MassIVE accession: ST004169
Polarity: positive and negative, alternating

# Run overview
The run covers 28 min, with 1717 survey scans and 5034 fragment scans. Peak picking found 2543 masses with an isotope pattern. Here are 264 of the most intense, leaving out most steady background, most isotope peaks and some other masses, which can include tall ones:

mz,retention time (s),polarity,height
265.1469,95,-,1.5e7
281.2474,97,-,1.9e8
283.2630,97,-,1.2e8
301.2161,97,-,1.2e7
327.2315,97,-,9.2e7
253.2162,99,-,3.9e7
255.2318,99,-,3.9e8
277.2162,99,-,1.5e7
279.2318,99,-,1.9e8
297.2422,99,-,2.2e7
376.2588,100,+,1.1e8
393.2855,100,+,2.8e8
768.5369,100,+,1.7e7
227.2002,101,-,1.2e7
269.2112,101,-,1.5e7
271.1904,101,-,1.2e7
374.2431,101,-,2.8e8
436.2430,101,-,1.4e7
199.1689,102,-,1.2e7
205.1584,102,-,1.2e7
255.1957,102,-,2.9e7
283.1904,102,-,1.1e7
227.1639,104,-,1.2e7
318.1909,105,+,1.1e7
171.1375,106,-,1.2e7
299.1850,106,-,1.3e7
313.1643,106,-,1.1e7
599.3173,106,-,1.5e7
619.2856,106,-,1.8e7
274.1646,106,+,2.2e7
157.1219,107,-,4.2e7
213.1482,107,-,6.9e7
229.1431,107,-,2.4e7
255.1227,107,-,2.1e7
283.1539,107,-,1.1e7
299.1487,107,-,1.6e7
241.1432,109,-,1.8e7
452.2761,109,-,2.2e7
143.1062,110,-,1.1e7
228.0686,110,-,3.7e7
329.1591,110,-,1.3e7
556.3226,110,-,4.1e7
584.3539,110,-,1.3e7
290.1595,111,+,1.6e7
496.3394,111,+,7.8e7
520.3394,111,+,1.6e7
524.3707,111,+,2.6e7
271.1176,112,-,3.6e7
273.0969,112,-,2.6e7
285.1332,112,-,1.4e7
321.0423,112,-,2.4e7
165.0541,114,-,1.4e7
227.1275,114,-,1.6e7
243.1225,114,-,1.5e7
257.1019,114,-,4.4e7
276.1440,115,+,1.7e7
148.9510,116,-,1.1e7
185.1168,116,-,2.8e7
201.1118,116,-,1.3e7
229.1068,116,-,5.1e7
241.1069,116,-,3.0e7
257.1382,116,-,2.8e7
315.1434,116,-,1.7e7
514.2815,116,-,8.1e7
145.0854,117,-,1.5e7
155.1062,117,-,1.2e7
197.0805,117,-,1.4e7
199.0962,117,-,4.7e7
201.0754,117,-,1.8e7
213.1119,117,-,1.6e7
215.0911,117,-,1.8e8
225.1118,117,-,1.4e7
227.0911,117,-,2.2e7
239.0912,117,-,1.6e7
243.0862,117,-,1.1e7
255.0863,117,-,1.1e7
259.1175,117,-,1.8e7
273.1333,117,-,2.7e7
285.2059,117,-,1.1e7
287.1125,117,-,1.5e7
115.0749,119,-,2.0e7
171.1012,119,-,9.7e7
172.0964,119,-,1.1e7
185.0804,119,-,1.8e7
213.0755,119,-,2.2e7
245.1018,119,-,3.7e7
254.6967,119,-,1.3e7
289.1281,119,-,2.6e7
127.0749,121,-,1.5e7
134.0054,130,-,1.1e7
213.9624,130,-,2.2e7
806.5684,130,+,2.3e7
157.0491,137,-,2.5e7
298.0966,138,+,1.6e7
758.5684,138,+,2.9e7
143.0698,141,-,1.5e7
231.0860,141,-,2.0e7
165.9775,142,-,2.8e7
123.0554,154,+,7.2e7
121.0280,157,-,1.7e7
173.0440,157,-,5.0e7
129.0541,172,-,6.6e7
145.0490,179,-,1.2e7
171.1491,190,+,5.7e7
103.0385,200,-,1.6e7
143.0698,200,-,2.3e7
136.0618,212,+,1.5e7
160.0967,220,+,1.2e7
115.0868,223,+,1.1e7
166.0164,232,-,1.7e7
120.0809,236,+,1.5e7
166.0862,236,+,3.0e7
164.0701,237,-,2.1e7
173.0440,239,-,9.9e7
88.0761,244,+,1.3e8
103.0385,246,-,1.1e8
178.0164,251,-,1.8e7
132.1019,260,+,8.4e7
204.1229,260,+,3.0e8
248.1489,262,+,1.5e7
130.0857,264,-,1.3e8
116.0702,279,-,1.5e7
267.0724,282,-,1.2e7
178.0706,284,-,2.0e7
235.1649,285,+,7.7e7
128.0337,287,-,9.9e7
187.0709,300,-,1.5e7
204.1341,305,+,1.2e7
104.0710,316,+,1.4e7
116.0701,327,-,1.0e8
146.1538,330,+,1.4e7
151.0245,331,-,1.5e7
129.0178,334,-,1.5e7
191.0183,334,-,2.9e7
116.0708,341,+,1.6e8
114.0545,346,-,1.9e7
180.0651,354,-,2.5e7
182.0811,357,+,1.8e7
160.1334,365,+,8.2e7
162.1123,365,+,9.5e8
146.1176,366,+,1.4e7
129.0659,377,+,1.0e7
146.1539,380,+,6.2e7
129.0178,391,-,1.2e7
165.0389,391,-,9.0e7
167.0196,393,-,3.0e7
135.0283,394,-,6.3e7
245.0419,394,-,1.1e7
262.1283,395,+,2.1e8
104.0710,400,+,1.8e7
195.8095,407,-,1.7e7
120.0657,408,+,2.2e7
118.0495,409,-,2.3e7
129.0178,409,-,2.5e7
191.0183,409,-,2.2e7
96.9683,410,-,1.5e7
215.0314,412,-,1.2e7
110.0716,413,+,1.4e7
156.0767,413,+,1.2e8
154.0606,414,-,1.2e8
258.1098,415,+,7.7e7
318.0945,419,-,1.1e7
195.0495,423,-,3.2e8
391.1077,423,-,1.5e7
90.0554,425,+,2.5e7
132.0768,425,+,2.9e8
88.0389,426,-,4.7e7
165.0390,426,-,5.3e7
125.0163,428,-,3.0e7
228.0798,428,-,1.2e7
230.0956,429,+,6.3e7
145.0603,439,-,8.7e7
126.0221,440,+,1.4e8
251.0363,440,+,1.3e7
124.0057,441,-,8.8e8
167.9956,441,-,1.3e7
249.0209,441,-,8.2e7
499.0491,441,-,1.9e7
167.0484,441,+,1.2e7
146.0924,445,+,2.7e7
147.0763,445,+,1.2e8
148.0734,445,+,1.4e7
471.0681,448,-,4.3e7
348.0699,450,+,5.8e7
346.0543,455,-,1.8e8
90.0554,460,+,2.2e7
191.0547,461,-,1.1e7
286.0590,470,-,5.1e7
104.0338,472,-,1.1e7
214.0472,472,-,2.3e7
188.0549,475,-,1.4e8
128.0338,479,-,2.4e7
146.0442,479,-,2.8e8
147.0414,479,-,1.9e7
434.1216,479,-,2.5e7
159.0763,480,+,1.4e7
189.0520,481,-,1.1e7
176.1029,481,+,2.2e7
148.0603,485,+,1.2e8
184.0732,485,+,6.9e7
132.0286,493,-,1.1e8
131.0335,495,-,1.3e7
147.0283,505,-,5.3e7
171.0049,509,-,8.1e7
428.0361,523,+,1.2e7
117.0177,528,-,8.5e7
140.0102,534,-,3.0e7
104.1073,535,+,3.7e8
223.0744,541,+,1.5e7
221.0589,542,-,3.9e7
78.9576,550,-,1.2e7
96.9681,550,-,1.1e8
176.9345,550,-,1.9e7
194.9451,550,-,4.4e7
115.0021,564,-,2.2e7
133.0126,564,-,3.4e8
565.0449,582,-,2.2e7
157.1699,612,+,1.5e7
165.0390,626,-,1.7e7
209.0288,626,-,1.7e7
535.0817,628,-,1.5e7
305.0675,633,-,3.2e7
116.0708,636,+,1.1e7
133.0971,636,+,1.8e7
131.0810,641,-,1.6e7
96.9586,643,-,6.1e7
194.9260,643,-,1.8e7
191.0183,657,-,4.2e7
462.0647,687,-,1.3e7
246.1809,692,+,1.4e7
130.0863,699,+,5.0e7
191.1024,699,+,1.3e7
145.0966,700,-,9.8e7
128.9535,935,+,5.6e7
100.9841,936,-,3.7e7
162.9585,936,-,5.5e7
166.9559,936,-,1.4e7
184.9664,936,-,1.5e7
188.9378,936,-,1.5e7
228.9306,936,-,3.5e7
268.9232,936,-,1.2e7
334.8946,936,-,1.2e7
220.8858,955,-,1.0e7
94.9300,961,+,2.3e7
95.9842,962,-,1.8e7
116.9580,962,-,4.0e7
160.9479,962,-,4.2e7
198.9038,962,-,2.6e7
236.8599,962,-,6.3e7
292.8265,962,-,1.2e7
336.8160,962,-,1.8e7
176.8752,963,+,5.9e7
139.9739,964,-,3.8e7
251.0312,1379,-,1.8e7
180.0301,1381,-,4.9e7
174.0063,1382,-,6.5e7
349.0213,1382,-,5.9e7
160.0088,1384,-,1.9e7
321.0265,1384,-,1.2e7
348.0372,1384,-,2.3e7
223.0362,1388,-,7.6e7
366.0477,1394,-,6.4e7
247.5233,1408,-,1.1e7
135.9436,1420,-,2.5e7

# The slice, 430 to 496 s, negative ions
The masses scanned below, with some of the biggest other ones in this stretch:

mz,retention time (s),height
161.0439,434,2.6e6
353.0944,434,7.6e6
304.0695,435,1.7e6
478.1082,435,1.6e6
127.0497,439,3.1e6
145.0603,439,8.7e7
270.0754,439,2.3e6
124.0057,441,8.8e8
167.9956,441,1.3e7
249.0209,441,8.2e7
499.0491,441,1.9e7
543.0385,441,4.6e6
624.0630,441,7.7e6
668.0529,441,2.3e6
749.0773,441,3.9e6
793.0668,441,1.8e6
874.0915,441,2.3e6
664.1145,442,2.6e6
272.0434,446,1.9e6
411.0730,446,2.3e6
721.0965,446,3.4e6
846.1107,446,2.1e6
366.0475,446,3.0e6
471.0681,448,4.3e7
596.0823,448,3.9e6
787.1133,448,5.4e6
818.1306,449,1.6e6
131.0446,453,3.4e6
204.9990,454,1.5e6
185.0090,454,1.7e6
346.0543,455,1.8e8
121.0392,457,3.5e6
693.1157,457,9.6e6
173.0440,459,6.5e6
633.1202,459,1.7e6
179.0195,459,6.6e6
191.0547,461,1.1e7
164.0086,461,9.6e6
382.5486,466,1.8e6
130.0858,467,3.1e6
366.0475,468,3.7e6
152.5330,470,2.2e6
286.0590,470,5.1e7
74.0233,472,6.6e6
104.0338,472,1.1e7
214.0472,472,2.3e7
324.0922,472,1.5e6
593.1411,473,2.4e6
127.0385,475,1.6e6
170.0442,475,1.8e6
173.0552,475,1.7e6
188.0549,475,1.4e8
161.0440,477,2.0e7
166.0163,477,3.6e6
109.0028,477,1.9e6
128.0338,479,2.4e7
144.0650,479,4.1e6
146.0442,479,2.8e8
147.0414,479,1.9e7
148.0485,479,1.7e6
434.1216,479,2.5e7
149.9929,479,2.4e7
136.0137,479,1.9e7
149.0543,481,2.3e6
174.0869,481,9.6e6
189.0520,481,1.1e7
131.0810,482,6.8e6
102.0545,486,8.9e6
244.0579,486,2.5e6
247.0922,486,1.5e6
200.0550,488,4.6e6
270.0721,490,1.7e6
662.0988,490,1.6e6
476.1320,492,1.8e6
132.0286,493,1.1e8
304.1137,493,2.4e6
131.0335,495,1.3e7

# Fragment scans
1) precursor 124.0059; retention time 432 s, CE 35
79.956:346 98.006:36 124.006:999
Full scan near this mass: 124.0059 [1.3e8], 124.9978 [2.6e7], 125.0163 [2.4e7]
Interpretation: Reads as inorganic or metal-containing ion. (p = 0.80)

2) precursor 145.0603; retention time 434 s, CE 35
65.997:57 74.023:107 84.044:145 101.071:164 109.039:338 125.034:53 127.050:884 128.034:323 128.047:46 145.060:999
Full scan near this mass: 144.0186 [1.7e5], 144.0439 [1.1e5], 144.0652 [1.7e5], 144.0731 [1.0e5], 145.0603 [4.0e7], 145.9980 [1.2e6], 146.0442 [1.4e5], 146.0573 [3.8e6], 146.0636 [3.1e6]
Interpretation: C5H10N2O3, seen as [M-H]-. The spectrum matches Glutamine, N=C(O)CCC(N)C(=O)O (MSI level 2). Ambiguous: Ala-gly (CC(N)C(=O)NCC(=O)O) fits too.
Peaks: m/z 145.060 C5H9N2O3- precursor; m/z 128.034 C5H6NO3- (NH3 lost); m/z 127.050 C5H7N2O2- (H2O lost); m/z 109.039 C5H5N2O- (2 H2O lost); m/z 101.071 C4H9N2O- (CO2 lost); m/z 84.044 C4H6NO- (CH3NO2 lost); m/z 74.023 C2H4NO2- (C3H5NO lost)

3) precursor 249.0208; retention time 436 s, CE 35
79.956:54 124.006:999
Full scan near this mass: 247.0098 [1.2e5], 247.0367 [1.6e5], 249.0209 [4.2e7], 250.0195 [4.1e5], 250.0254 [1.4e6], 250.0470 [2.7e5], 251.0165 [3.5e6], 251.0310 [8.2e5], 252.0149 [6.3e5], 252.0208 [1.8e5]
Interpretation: Ion formula probably C4H13N2O6S2-. (p = 0.84).
Peaks: m/z 124.006 C2H6NO3S- (C2H7NO3S lost)

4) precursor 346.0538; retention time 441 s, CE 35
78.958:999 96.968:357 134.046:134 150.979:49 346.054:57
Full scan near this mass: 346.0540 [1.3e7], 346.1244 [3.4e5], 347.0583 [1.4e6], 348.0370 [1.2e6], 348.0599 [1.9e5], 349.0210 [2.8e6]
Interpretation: The ion is C10H13N5O7P-. (p = 1.00). Class: Purine nucleotides.
Peaks: m/z 346.054 C10H13N5O7P- precursor; m/z 96.968 H2O4P-; m/z 78.958 O3P-

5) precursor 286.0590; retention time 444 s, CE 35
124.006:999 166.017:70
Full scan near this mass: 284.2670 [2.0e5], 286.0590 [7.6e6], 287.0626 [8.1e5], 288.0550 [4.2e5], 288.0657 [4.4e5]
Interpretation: Ion C8H16NO8S-, likely [M-H]- of C8H17NO8S; structure open. (p = 0.99)

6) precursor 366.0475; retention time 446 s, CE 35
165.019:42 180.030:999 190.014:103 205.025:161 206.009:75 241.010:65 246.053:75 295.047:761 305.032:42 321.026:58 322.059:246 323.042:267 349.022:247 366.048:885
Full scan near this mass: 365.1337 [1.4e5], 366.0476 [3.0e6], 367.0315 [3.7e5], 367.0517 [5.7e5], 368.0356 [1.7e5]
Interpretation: The ion is best explained as C15H12NO10-.
Peaks: m/z 366.048 C15H12NO10- precursor; m/z 349.022 C15H9O10- (NH3 lost); m/z 323.042 C14H11O9- (HNCO lost); m/z 322.059 C14H12NO8- (CO2 lost); m/z 321.026 C14H9O9- (CH3NO lost); m/z 305.032 C14H9O8- (CH3NO2 lost); m/z 295.047 C13H11O8- (C2HNO2 lost); m/z 180.030 C8H6NO4- (C7H6O6 lost); m/z 165.019 C8H5O4-

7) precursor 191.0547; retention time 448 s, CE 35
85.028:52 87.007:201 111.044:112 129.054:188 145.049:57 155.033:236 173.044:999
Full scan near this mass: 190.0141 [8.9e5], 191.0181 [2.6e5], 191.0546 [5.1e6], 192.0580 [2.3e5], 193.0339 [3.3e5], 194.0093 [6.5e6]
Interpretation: Ion formula probably C7H11O6-. (p = 0.72).
Peaks: m/z 173.044 C7H9O5- (H2O lost); m/z 155.033 C7H7O4- (2 H2O lost); m/z 145.049 C6H9O4- (CH2O2 lost); m/z 129.054 C6H9O3- (CH2O3 lost); m/z 111.044 C6H7O2- (CH4O4 lost); m/z 87.007 C3H3O3- (C4H8O3 lost); m/z 85.028 C4H5O2- (C3H6O4 lost)

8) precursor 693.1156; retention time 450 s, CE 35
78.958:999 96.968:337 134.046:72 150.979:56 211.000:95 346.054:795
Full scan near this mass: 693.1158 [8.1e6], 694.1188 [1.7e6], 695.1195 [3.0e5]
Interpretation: The ion is C20H27N10O14P2-. (p = 0.98).
Peaks: m/z 134.046 C4H8NO4-; m/z 96.968 H2O4P-; m/z 78.958 O3P-

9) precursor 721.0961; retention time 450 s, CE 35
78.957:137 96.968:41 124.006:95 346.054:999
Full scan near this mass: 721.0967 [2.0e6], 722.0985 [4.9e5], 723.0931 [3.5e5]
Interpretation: Ion formula probably C20H31N6O17P2S-. (p = 0.61).
Peaks: m/z 96.968 H2O4P-; m/z 78.957 O3P-
Candidates for C18H28N6O15P2S [M+CH3COO]-, with the chance of each: Nc1ncnc2c1ncn2C1OC(COP(=O)(O)OP(=O)(O)OCC2OC(SCC(N)C(=O)O)C(O)C2O)C(O)C1O 0.11; something else 0.89

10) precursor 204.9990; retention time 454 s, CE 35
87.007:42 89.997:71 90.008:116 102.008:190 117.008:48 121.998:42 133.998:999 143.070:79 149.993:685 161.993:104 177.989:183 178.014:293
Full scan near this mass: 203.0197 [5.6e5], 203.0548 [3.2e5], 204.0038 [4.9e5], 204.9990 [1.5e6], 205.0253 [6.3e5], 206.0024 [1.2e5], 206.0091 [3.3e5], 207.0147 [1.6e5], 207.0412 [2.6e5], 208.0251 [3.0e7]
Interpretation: Precursor loses HCN to 177.989, HNCO to 161.993.

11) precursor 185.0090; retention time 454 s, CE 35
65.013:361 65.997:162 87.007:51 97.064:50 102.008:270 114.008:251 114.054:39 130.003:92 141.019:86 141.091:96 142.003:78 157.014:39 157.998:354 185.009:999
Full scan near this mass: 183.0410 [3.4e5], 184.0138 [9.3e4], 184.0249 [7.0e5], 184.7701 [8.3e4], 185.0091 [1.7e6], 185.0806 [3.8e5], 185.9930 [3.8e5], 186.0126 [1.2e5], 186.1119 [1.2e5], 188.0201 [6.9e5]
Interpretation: Precursor loses HCN to 157.998, CO to 157.014, HNCO to 142.003, CO2 to 141.019. Low-mass fragments fit 87.007 C3H3O3-.

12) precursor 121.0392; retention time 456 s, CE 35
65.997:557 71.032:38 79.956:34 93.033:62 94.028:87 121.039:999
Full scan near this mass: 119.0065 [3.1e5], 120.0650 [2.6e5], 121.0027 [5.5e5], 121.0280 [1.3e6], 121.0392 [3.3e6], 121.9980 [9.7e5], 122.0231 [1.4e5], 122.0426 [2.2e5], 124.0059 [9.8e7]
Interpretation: Candidate ion formulas, none certain: C6H5N2O- 0.78. The first would be C6H6N2O as [M-H]-. Under C6H5N2O-: peaks explained: 94.028 C5H4NO-, 65.997 C3NO-. Precursor loses HCN to 94.028.

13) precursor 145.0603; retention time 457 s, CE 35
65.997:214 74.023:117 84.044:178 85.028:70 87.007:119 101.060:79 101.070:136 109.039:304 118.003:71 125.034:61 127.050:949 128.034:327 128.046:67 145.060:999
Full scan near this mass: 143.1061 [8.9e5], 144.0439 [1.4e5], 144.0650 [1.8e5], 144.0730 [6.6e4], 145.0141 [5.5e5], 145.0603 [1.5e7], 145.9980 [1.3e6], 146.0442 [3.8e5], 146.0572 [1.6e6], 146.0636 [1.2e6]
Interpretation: Neutral formula C5H10N2O3 ([M-H]-); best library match Ala-gly, SMILES CC(N)C(=O)NCC(=O)O. Could also be Glutamine (N=C(O)CCC(N)C(=O)O).
Peaks: m/z 128.034 C5H6NO3- (NH3 lost); m/z 127.050 C5H7N2O2- (H2O lost); m/z 109.039 C5H5N2O- (2 H2O lost); m/z 101.070 C4H9N2O- (CO2 lost); m/z 84.044 C4H6NO- (CH3NO2 lost); m/z 74.023 C2H4NO2- (C3H5NO lost)

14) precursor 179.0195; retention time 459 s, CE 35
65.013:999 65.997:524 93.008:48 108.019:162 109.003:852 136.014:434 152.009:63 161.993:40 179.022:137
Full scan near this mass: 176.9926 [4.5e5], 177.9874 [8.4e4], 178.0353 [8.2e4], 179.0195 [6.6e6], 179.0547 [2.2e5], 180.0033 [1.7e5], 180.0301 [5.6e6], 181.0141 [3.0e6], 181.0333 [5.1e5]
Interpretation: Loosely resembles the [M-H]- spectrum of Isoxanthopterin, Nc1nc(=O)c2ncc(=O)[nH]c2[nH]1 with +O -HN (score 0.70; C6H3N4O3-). Precursor loses HNCO to 136.014. Low-mass fragments fit 108.019 C4H2N3O-.

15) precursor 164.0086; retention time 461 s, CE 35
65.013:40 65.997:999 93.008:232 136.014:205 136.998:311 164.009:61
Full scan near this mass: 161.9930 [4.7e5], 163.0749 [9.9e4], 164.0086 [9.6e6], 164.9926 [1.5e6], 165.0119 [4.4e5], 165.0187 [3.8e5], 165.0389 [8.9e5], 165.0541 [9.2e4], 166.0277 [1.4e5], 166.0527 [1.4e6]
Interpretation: Probably not a sample metabolite as such: magnesium adduct ion, MgC5H4N2O3-. (p = 0.56)

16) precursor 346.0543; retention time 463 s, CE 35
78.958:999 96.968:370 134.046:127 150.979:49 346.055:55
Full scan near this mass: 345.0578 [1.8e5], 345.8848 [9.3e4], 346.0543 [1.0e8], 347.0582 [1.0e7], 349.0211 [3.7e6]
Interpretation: Likely adenosine 5'-monophosphate, Nc1ncnc2c1ncn2C1OC(COP(=O)(O)O)C(O)C1O (C10H14N5O7P, [M-H]-). (p = 0.86).
Peaks: m/z 346.055 C10H13N5O7P- precursor; m/z 96.968 H2O4P- dihydrogen phosphate; m/z 78.958 O3P- metaphosphate
Candidates for C10H14N5O7P [M-H]-, with the chance of each: adenosine 5'-monophosphate, Nc1ncnc2c1ncn2C1OC(COP(=O)(O)O)C(O)C1O 0.86; something else 0.14

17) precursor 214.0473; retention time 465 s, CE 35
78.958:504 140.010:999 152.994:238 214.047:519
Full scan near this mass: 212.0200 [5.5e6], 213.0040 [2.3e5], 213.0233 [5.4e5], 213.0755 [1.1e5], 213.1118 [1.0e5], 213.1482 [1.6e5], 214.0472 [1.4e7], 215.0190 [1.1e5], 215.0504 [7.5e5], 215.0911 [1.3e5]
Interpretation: The ion is C5H13NO6P-. (p = 1.00). Class: Glycerophospholipids.
Peaks: m/z 214.047 C5H13NO6P- precursor; m/z 152.994 C3H6O5P- (C2H7NO lost); m/z 140.010 C2H7NO4P- (C3H6O2 lost); m/z 78.958 O3P- (C5H13NO3 lost)

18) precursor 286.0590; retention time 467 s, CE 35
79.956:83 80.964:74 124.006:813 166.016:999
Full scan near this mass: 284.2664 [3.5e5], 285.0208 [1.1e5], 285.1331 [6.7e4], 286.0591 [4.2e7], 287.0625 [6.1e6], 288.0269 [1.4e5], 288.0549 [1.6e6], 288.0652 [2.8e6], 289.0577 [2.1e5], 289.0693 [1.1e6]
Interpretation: Ion C8H16NO8S-, likely [M-H]- of C8H17NO8S; structure open. (p = 0.95).
Peaks: m/z 80.964 HO3S-

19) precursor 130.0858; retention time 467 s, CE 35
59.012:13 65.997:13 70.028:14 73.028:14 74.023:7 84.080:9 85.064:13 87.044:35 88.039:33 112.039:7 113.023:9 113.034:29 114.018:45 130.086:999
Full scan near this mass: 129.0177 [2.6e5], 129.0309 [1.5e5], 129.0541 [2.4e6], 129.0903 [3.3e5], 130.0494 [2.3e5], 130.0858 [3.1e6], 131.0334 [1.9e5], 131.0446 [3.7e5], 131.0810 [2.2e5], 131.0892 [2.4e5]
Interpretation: Precursor loses C3H6 to 88.039, CH3NO to 85.064, CH2O2 to 84.080, C4H8 to 74.023. Low-mass fragments fit 88.039 C3H6NO2-, 87.044 C4H7O2-, 84.080 C5H10N-, 74.023 C2H4NO2-, 73.028 C3H5O2-, 70.028 C3H4NO-, 59.012 C2H3O2-. Often a marker: 74.023 (glycinate); isomers are possible.

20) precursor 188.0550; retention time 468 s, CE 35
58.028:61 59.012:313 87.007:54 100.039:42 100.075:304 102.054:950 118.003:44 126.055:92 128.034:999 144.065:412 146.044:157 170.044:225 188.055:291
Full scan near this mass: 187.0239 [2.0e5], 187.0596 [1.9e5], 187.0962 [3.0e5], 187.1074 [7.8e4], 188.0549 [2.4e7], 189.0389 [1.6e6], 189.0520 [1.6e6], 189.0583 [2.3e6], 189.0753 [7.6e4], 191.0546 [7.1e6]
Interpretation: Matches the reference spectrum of N-acetyl-dl-glutamic acid. Formula C7H11NO5, ion [M-H]-, structure C(=O)(O)CCC(NC(C)=O)C(=O)O.
Peaks: m/z 188.055 C7H10NO5- precursor; m/z 170.044 C7H8NO4- (H2O lost); m/z 128.034 C5H6NO3- (C2H4O2 lost); m/z 126.055 C6H8NO2- (CH2O3 lost); m/z 102.054 C4H8NO2- (C3H2O3 lost); m/z 100.075 C5H10NO- (C2O4 lost); m/z 100.039 C4H6NO2- (C3H4O3 lost); m/z 59.012 C2H3O2- acetate or sugar cross-ring ion; m/z 58.028 C2H4NO- (C5H6O4 lost)

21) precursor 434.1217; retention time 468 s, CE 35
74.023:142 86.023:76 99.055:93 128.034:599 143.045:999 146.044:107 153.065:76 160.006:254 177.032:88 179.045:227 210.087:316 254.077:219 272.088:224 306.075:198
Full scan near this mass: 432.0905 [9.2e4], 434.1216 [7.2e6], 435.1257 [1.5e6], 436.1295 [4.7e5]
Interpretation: Low-mass fragments fit 86.023 C3H4NO2-, 74.023 C2H4NO2-.

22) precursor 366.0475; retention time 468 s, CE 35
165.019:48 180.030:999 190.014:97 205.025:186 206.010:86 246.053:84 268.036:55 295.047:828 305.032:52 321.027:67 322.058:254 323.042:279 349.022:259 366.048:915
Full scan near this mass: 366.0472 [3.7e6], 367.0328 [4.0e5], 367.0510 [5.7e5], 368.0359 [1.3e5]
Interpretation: Candidate ion formulas, none certain: C15H13ClN3O6- 0.18. Precursor loses NH3 to 349.022, HNCO to 323.042, CO2 to 322.058.

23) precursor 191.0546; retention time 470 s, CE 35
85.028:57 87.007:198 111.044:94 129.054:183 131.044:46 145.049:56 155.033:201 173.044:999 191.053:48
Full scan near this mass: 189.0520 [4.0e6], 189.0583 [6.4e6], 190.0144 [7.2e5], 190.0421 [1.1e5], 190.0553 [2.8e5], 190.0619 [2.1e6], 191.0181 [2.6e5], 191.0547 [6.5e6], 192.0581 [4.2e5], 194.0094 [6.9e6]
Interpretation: Ion formula probably C7H11O6-. (p = 0.72).
Peaks: m/z 173.044 C7H9O5- (H2O lost); m/z 129.054 C6H9O3- (CH2O3 lost); m/z 111.044 C6H7O2- (CH4O4 lost); m/z 87.007 C3H3O3- (C4H8O3 lost); m/z 85.028 C4H5O2- (C3H6O4 lost)

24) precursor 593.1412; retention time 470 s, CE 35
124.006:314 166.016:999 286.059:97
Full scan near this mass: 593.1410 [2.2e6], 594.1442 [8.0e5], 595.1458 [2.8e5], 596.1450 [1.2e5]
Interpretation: Candidate ion formulas, none certain: C29H25N2O12- 0.09.

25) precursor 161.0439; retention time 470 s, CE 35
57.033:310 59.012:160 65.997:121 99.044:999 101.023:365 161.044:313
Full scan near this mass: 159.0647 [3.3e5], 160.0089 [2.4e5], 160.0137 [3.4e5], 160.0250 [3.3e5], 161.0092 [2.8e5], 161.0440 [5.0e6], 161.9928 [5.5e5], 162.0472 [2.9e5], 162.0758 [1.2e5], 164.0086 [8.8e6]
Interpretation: [M-H]-, C6H10O5, CC(O)(CC(=O)O)CC(=O)O, Meglutol [level 2].
Peaks: m/z 161.044 C6H9O5- precursor; m/z 101.023 C4H5O3- (C2H4O2 lost); m/z 99.044 C5H7O2- (CH2O3 lost); m/z 59.012 C2H3O2- acetate or sugar cross-ring ion; m/z 57.033 C3H5O- (C3H4O4 lost)

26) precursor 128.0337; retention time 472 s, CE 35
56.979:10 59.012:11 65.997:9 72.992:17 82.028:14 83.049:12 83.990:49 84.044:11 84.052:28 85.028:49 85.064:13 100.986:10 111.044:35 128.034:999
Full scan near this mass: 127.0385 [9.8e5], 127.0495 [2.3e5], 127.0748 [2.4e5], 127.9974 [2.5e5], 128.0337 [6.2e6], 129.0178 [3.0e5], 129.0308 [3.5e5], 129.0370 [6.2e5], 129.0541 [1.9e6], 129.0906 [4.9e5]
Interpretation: Elutes with scan 20, whose fragments include this mass, so it may be a piece broken off in the ion source. Without that clue: Precursor loses HNCO to 85.028, CO2 to 84.044, CH2O2 to 82.028. Low-mass fragments fit 72.992 C2HO3-, 59.012 C2H3O2-.

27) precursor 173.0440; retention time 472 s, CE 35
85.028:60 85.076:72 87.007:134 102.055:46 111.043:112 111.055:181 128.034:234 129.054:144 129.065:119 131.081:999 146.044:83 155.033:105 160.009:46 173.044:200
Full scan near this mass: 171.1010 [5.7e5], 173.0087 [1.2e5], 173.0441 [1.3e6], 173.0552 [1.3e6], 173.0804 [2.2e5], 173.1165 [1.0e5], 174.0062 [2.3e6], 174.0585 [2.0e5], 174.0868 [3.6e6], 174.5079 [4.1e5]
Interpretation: This mass peaks at the same time as that of scan 7, whose fragments include this mass, so it may be a piece broken off in the ion source. From this scan alone: Low-mass fragments fit 87.007 C3H3O3-. The spectrum may be mixed.

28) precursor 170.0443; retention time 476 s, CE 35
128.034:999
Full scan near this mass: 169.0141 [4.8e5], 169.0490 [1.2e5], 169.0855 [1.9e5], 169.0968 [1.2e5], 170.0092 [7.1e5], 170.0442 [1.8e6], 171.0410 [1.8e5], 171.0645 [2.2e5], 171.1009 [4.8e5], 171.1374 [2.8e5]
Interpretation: Appears at about the same time as scan 20, and together they fit one molecule, C7H11NO5, as [M-H]- there and [M-H-H2O]- here. So this ion is probably C7H8NO4-.
Peaks: m/z 128.034 C5H6NO3- (C2H2O lost)

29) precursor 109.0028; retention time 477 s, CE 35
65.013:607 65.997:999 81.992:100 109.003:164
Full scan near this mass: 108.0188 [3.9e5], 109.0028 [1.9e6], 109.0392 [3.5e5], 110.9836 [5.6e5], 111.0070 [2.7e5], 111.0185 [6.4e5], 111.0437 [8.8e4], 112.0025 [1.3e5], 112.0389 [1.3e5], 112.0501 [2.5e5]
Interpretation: Precursor loses HCN to 81.992, HNCO to 65.997, CO2 to 65.013.

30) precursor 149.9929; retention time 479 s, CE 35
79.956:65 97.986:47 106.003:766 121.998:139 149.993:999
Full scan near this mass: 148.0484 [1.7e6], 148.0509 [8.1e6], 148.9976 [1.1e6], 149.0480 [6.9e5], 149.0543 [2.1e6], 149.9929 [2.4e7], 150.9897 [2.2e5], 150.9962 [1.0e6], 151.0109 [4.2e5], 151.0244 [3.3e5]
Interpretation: Precursor loses CO to 121.998, CO2 to 106.003.

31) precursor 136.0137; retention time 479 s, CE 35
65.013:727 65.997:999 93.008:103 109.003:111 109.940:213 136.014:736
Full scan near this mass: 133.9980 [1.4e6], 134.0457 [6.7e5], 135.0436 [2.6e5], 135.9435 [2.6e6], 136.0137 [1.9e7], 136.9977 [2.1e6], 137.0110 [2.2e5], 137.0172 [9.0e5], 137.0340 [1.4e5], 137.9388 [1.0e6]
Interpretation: Precursor loses HCN to 109.003, HNCO to 93.008.

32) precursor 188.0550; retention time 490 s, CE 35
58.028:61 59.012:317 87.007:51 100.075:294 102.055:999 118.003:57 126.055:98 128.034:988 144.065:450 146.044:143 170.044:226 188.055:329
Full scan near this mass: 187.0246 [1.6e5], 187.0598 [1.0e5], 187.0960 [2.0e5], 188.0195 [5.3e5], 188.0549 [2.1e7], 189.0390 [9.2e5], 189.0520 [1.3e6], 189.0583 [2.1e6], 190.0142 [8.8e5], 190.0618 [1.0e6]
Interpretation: Neutral formula C7H11NO5 ([M-H]-); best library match N-acetyl-dl-glutamic acid, SMILES N(C(C)=O)C(CCC(=O)O)C(=O)O. (Organic acids and derivatives > Carboxylic acids and derivatives).
Peaks: m/z 188.055 C7H10NO5- precursor; m/z 170.044 C7H8NO4- (H2O lost); m/z 144.065 C6H10NO3- (CO2 lost); m/z 128.034 C5H6NO3- (C2H4O2 lost); m/z 126.055 C6H8NO2- (CH2O3 lost); m/z 102.055 C4H8NO2- (C3H2O3 lost); m/z 100.075 C5H10NO- (C2O4 lost); m/z 59.012 C2H3O2- acetate or sugar cross-ring ion; m/z 58.028 C2H4NO- (C5H6O4 lost)

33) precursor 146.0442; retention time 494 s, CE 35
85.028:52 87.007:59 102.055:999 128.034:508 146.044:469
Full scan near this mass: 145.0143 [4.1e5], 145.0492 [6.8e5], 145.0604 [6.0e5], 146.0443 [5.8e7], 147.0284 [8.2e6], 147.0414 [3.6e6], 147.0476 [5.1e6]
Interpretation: [M-H]- of C5H9NO4: glutamic acid, NC(CCC(=O)O)C(=O)O. (p = 0.95).
Peaks: m/z 146.044 C5H8NO4- precursor; m/z 128.034 C5H6NO3- (H2O lost); m/z 102.055 C4H8NO2- (CO2 lost); m/z 87.007 C3H3O3- (C2H5NO lost); m/z 85.028 C4H5O2- (CH3NO2 lost)
Candidates for C5H9NO4 [M-H]-, with the chance of each: glutamic acid, NC(CCC(=O)O)C(=O)O 0.95; something else 0.05

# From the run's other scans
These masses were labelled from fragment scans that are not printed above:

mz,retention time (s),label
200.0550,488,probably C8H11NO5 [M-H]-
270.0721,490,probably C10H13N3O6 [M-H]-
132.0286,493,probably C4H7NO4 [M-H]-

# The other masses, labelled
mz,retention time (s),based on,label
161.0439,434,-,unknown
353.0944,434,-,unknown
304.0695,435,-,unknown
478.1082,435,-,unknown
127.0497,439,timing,probably [M-H-H2O]- of the molecule that gives 145.0603 (putatively Glutamine or an isomer)
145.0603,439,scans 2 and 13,"putatively Glutamine or an isomer, C5H10N2O3 [M-H]-"
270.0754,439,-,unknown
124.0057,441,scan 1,probably an inorganic or metal-containing ion
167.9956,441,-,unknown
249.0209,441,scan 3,tentatively C4H13N2O6S2-
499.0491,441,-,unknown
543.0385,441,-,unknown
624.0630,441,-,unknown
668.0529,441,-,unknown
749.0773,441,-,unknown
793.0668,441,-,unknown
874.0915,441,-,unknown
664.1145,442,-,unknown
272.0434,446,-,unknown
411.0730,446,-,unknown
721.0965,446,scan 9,tentatively C20H31N6O17P2S-
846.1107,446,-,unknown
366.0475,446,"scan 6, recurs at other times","C15H12NO10- (perhaps background, or a peak's tail)"
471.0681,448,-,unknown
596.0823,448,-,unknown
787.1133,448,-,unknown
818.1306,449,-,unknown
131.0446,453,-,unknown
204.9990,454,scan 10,unknown
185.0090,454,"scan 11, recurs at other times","unknown (perhaps background, or a peak's tail)"
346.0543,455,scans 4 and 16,"likely adenosine 5'-monophosphate, C10H14N5O7P [M-H]-"
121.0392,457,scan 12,unknown
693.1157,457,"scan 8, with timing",probably [2M-H]- of the molecule that gives 346.0543 (likely adenosine 5'-monophosphate)
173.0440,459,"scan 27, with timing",probably an in-source fragment of the molecule that gives 191.0547 (tentatively C7H11O6-)
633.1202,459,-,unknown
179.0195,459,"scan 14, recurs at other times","unknown (perhaps background, or a peak's tail)"
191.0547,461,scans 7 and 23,tentatively C7H11O6-
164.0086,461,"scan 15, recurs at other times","probably a magnesium adduct ion (perhaps background, or a peak's tail)"
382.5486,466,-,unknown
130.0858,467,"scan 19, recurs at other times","unknown (perhaps background, or a peak's tail)"
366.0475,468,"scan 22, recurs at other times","unknown (perhaps background, or a peak's tail)"
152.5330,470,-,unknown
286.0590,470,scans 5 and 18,probably C8H17NO8S [M-H]-
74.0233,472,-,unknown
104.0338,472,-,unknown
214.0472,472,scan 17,C5H13NO6P-
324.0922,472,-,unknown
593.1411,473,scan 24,unknown
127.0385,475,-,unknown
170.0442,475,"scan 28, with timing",probably [M-H-H2O]- of the molecule that gives 188.0549 (putatively N-acetyl-dl-glutamic acid)
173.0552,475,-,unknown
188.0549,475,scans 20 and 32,"putatively N-acetyl-dl-glutamic acid, C7H11NO5 [M-H]-"
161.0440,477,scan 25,"putatively Meglutol, C6H10O5 [M-H]-"
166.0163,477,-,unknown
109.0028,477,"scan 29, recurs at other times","unknown (perhaps background, or a peak's tail)"
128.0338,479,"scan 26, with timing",probably an in-source fragment of the molecule that gives 146.0442 (glutamic acid)
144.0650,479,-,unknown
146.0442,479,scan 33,"glutamic acid, C5H9NO4 [M-H]-"
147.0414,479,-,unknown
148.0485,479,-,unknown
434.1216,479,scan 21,unknown
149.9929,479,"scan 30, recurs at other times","unknown (perhaps background, or a peak's tail)"
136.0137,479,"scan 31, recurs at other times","unknown (perhaps background, or a peak's tail)"
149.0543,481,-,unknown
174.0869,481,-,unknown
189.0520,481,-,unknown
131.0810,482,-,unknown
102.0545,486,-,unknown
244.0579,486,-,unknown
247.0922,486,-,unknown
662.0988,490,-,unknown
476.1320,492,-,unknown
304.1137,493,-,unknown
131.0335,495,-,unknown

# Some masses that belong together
- At 439 s, 2 masses probably come from one molecule, putatively Glutamine or an isomer (C5H10N2O3): 145.0603 [M-H]- and 127.0497 [M-H-H2O]-.
- At 455 s, 2 masses probably come from one molecule, likely adenosine 5'-monophosphate (C10H14N5O7P): 346.0543 [M-H]- and 693.1157 [2M-H]-.
- At 475 s, 2 masses probably come from one molecule, putatively N-acetyl-dl-glutamic acid (C7H11NO5): 188.0549 [M-H]- and 170.0442 [M-H-H2O]-.
- At 479 s, 2 masses probably come from one molecule, glutamic acid (C5H9NO4): 146.0442 [M-H]- and 128.0338 fragment.